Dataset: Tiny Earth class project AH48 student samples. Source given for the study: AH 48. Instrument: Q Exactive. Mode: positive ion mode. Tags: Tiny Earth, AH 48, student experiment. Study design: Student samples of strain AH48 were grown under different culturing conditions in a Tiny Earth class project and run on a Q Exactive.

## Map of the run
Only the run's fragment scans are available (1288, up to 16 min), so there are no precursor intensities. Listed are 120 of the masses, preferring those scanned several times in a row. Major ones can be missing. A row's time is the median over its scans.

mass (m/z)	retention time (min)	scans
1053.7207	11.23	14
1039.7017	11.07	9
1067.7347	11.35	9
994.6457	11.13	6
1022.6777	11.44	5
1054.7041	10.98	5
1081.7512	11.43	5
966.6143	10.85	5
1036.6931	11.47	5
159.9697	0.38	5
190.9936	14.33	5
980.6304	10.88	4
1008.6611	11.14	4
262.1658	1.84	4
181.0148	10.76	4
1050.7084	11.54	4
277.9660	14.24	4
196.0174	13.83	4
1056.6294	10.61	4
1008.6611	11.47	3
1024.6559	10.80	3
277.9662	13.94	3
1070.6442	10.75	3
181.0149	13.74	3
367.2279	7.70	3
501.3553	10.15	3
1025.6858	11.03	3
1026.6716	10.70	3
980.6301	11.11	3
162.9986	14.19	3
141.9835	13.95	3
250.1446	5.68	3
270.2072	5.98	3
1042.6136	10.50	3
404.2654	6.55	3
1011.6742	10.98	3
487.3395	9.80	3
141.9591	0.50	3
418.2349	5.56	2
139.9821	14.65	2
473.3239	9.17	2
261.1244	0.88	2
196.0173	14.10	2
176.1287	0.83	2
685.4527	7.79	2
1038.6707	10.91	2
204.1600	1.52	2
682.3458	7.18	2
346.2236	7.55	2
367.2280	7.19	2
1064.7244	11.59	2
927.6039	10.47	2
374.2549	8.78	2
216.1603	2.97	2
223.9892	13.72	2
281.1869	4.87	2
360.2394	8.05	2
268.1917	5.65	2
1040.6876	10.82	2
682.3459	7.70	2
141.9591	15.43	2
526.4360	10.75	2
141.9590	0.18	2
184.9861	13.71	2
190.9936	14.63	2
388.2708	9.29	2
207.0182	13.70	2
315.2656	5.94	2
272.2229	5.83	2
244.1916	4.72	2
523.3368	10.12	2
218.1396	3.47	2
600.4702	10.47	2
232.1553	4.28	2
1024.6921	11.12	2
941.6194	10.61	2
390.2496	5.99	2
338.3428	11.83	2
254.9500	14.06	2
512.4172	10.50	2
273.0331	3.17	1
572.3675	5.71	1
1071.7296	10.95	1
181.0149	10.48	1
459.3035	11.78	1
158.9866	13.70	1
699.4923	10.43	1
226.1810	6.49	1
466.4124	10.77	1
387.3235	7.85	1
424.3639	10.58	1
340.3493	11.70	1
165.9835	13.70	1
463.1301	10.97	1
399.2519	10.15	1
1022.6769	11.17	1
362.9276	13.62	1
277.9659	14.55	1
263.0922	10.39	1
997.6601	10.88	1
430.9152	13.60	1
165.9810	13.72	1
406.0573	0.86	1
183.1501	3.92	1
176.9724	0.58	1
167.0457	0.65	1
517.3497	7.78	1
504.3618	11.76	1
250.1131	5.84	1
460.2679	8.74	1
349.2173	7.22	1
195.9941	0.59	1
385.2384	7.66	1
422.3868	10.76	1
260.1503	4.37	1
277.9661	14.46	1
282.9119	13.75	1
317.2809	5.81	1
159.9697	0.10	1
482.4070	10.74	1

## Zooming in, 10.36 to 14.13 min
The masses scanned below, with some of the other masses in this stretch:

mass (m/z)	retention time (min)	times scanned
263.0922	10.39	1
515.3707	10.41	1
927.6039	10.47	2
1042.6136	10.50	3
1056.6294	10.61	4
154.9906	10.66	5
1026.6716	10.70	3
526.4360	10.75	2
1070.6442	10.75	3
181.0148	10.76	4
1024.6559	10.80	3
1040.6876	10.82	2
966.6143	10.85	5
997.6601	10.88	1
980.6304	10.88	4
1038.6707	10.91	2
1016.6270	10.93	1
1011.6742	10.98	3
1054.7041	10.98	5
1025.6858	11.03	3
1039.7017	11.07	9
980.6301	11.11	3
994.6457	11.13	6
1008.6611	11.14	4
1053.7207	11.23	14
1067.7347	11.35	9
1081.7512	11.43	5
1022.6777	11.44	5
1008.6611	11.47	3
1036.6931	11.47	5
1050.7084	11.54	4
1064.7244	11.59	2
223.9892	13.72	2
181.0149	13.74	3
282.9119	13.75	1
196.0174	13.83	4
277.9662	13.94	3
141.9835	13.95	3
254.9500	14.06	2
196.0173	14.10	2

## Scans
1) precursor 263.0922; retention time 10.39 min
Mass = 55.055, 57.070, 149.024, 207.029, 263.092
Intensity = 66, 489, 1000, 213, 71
Ion formula C14H15O5+; adduct and structure open. (p = 0.95).
Assigned peaks:
- 263.092 C14H15O5+ precursor
- 207.029 C10H7O5+
- 149.024 C8H5O3+
- 57.070 C4H9+
- 55.055 C4H7+

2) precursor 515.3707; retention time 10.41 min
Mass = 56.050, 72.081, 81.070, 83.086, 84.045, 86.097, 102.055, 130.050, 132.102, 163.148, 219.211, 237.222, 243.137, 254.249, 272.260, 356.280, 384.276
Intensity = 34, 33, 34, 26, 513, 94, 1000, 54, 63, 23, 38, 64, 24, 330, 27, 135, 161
Likely formula C27H50N2O7 ([M+H]+, ion C27H51N2O7+). (p = 1.00). Likely class: Carboxylic acids and derivatives.
Candidates for C27H50N2O7 [M+H]+, with the chance of each:
- 6% CCCCCCCCCCCCCC(O)CC(=O)NC(CCC(=O)O)C(=O)NC(CC(C)C)C(=O)O (in silico)
- 5% CCCCCCCCCCCCCC(O)CC(=O)NC(CCC(=O)O)C(=O)NC(C(=O)O)C(C)CC (in silico)
- 89% none of these
Assigned peaks:
- 384.276 C21H38NO5+
- 356.280 C20H38NO4+
- 254.249 C16H32NO+
- 237.222 C16H29O+
- 132.102 C6H14NO2+
- 130.050 C5H8NO3+
- 102.055 C4H8NO2+
- 86.097 C5H12N+
- 84.045 C4H6NO+

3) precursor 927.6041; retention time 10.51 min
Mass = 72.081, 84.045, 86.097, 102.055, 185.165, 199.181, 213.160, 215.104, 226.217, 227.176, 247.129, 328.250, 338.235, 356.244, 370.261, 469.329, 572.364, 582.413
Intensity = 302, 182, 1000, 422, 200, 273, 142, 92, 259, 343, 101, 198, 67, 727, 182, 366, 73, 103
Likely formula C46H82N6O13 ([M+H]+, ion C46H83N6O13+). (p = 0.85).
Assigned peaks:
- 582.413 C31H56N3O7+
- 247.129 C10H19N2O5+
- 227.176 C12H23N2O2+
- 226.217 C14H28NO+
- 213.160 C11H21N2O2+
- 199.181 C11H23N2O+
- 185.165 C10H21N2O+
- 102.055 C4H8NO2+
- 86.097 C5H12N+
- 84.045 C4H6NO+
- 72.081 C4H10N+

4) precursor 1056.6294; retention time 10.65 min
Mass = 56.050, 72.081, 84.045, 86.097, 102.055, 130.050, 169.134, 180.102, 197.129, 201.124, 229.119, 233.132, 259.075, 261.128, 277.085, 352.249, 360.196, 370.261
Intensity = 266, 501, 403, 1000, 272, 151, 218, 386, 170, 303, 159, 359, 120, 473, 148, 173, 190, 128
Not annotated.

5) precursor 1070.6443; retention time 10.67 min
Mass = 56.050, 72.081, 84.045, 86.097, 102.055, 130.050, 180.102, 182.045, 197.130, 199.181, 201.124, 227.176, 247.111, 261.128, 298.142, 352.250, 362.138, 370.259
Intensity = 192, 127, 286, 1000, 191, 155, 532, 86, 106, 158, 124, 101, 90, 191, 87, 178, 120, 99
Ion formula probably C52H92N7O14S+. (p = 0.80).
Assigned peaks:
- 247.111 C10H19N2O3S+
- 227.176 C12H23N2O2+
- 201.124 C9H17N2O3+
- 199.181 C11H23N2O+
- 197.130 C10H17N2O2+
- 130.050 C5H8NO3+
- 102.055 C4H8NO2+
- 86.097 C5H12N+
- 84.045 C4H6NO+
- 72.081 C4H10N+
- 56.050 C3H6N+

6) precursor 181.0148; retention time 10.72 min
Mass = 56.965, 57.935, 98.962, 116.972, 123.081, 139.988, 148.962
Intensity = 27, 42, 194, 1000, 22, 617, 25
Likely inorganic or metal-containing ion. (p = 0.80)

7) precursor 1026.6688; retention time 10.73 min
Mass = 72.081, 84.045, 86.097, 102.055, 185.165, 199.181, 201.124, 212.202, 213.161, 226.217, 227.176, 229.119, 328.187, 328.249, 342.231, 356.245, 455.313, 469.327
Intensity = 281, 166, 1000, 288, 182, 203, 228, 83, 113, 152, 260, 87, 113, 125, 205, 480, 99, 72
Ion formula probably C51H92N7O14+. This ion alone may not settle the call. (p = 0.70).
Assigned peaks:
- 328.187 C15H26N3O5+
- 229.119 C10H17N2O4+
- 227.176 C12H23N2O2+
- 226.217 C14H28NO+
- 213.161 C11H21N2O2+
- 212.202 C13H26NO+
- 201.124 C9H17N2O3+
- 199.181 C11H23N2O+
- 185.165 C10H21N2O+
- 102.055 C4H8NO2+
- 86.097 C5H12N+
- 84.045 C4H6NO+
- 72.081 C4H10N+

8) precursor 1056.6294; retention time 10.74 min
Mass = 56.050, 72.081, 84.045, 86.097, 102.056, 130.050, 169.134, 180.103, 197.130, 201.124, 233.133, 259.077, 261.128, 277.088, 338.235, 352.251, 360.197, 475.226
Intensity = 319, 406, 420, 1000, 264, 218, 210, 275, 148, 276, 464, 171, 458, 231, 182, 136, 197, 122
Not annotated.

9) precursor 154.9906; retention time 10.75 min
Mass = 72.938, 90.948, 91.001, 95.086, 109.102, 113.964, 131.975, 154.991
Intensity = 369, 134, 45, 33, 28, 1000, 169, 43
Likely inorganic or metal-containing ion. (p = 0.80)

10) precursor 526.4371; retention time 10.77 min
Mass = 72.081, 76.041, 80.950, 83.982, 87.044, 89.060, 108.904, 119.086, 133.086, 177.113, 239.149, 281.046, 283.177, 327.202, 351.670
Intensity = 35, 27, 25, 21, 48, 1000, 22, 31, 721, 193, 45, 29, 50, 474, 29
No confident match or formula.

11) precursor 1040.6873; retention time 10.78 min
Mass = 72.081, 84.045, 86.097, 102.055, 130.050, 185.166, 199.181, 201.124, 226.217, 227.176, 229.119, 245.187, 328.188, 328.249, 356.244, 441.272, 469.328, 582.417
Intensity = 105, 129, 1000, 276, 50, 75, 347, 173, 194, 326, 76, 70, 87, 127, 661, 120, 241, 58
Likely formula C52H93N7O14 ([M+H]+, ion C52H94N7O14+). (p = 0.91). Likely class: Carboxylic acids and derivatives.
Candidates for C52H93N7O14 [M+H]+, with the chance of each:
- 14% CC(C)CCCCCCCCC(O)CC(=O)NC(CCC(=O)O)C(=O)NC(CC(C)C)C(=O)NC(CC(C)C)C(=O)NC(C(=O)NC(CC(=O)O)C(=O)NC(CC(C)C)C(=O)NC(CC(C)C)C(=O)O)C(C)C
- 8% Gageostatin A, CCC(C)CCCCCCCC(O)CC(=O)NC(CCC(=O)O)C(=O)NC(CC(C)C)C(=O)NC(CC(C)C)C(=O)NC(C(=O)NC(CC(=O)O)C(=O)NC(CC(C)C)C(=O)NC(CC(C)C)C(=O)O)C(C)C
- 7% CCCCCCCCCCCC(O)CC(=O)NC(CCC(=O)O)C(=O)NC(CC(C)C)C(=O)NC(CC(C)C)C(=O)NC(C(=O)NC(CC(=O)O)C(=O)NC(CC(C)C)C(=O)NC(CC(C)C)C(=O)O)C(C)C
- 71% none of these
Assigned peaks:
- 245.187 C12H25N2O3+
- 229.119 C10H17N2O4+
- 227.176 C12H23N2O2+
- 226.217 C14H28NO+
- 201.124 C9H17N2O3+
- 199.181 C11H23N2O+
- 185.166 C10H21N2O+
- 130.050 C5H8NO3+
- 102.055 C4H8NO2+
- 86.097 C5H12N+
- 84.045 C4H6NO+
- 72.081 C4H10N+

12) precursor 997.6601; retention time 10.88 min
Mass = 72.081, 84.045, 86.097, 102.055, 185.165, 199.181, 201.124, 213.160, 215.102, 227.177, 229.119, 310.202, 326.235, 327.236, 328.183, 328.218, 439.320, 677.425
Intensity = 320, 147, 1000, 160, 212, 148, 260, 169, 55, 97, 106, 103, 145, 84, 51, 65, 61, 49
Unassigned.

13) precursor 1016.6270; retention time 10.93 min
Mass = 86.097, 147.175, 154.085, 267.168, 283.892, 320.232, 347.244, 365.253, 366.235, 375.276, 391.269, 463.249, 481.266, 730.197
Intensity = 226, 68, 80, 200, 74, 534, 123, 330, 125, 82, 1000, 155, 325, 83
Likely formula C50H87N7O13 ([M+Na]+, ion C50H87N7NaO13+). (p = 0.80). Likely class: Peptidomimetics.
Candidates for C50H87N7O13 [M+Na]+, with the chance of each:
- 13% Lipopeptide NO, CC(C)CCCCCCC1CC(=O)NC(CCC(=O)O)C(=O)NC(CC(C)C)C(=O)NC(CC(C)C)C(=O)NC(C(C)C)C(=O)NC(CC(=O)O)C(=O)NC(CC(C)C)C(=O)NC(CC(C)C)C(=O)O1
- 7% CCCCCCCCCC1CC(=O)NC(CCC(=O)O)C(=O)NC(CC(C)C)C(=O)NC(CC(C)C)C(=O)NC(C(C)C)C(=O)NC(CC(=O)O)C(=O)NC(CC(C)C)C(=O)NC(CC(C)C)C(=O)O1
- 80% none of these
Assigned peaks:
- 366.235 C14H32N5O6+
- 320.232 C16H31N3NaO2+
- 267.168 C12H24N2NaO3+
- 86.097 C5H12N+

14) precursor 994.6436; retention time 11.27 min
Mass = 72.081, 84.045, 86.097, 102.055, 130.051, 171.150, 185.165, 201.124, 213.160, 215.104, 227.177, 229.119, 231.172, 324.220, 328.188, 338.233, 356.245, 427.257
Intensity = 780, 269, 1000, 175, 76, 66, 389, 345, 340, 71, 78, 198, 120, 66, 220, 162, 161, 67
[M+H]+ of C50H87N7O13; a weak lead is CC(C)CCCCCCCC1CC(=O)NC(CCC(=O)O)C(=O)NC(CC(C)C)C(=O)NC(CC(C)C)C(=O)NC(C(C)C)C(=O)NC(CC(=O)O)C(=O)NC(CC(C)C)C(=O)NC(C(C)C)C(=O)O1 or something close to it. (p = 0.52). Likely class: Peptidomimetics.
Candidates for C50H87N7O13 [M+H]+, with the chance of each:
- 26% CC(C)CCCCCCCC1CC(=O)NC(CCC(=O)O)C(=O)NC(CC(C)C)C(=O)NC(CC(C)C)C(=O)NC(C(C)C)C(=O)NC(CC(=O)O)C(=O)NC(CC(C)C)C(=O)NC(C(C)C)C(=O)O1
- 4% CCC(C)CCCCCCC1CC(=O)NC(CCC(=O)O)C(=O)NC(CC(C)C)C(=O)NC(CC(C)C)C(=O)NC(C(C)C)C(=O)NC(CC(=O)O)C(=O)NC(CC(C)C)C(=O)NC(C(C)C)C(=O)O1
- 70% none of these
Assigned peaks:
- 324.220 C19H26N5+
- 231.172 C11H23N2O3+
- 229.119 C10H17N2O4+
- 227.177 C12H23N2O2+
- 213.160 C11H21N2O2+
- 201.124 C9H17N2O3+
- 185.165 C10H21N2O+
- 171.150 C9H19N2O+
- 130.051 C5H8NO3+
- 102.055 C4H8NO2+
- 86.097 C5H12N+
- 84.045 C4H6NO+
- 72.081 C4H10N+

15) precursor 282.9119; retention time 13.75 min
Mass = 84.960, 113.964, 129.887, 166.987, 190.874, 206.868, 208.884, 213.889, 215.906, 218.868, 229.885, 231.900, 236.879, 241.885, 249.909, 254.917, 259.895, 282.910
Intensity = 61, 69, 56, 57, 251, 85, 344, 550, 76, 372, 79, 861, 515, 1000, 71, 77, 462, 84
Likely inorganic or metal-containing ion. (p = 0.80)

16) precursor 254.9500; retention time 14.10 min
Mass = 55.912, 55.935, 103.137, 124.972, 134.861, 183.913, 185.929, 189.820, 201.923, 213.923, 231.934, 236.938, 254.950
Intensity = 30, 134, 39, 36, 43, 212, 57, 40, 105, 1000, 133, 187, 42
Likely inorganic or metal-containing ion. (p = 0.80)

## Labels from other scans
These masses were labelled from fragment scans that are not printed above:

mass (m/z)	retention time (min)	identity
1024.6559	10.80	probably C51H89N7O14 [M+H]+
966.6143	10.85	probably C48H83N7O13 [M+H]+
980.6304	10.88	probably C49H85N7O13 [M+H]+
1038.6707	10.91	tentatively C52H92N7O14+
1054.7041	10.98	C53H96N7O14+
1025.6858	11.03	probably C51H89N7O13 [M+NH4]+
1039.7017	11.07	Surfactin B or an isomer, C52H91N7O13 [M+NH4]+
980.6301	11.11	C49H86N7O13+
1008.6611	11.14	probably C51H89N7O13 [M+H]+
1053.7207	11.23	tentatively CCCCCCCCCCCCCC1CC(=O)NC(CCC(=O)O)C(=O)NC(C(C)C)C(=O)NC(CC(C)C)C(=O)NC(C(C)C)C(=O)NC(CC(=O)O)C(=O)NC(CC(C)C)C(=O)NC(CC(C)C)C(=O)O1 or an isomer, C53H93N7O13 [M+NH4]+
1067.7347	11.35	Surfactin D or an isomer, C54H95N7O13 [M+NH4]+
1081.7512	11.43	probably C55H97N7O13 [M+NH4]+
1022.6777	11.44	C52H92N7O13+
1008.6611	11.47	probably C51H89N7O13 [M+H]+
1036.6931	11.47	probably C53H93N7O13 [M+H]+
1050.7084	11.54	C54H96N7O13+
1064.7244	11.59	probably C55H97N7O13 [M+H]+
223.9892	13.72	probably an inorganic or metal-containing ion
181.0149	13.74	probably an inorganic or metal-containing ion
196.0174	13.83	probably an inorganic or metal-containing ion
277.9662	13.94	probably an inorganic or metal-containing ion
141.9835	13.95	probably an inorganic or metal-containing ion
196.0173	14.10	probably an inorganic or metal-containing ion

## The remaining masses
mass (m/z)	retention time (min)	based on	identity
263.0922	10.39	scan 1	C14H15O5+
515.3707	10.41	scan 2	probably C27H50N2O7 [M+H]+
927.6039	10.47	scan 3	probably C46H82N6O13 [M+H]+
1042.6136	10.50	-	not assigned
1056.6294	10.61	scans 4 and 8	not assigned
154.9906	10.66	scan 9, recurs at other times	probably an inorganic or metal-containing ion (perhaps background, or a peak's tail)
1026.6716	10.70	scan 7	tentatively C51H92N7O14+
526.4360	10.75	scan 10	not assigned
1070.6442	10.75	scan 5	tentatively C52H92N7O14S+
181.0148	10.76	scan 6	probably an inorganic or metal-containing ion
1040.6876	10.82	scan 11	probably C52H93N7O14 [M+H]+
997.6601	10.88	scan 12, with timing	probably [M+NH4]+ of the molecule that gives 980.6304 (C49H85N7O13)
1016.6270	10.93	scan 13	probably C50H87N7O13 [M+Na]+
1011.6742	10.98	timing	probably [M+NH4]+ of the molecule that gives 1016.6270 (C50H87N7O13)
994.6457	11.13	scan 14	tentatively CC(C)CCCCCCCC1CC(=O)NC(CCC(=O)O)C(=O)NC(CC(C)C)C(=O)NC(CC(C)C)C(=O)NC(C(C)C)C(=O)NC(CC(=O)O)C(=O)NC(CC(C)C)C(=O)NC(C(C)C)C(=O)O1 or an isomer, C50H87N7O13 [M+H]+
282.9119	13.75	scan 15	probably an inorganic or metal-containing ion
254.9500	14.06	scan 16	probably an inorganic or metal-containing ion

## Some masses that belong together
- At 10.88 min, 2 masses probably come from one molecule, C49H85N7O13: 980.6304 [M+H]+ and 997.6601 [M+NH4]+.
- At 10.93 min, 2 masses probably come from one molecule, C50H87N7O13: 1016.6270 [M+Na]+ and 1011.6742 [M+NH4]+.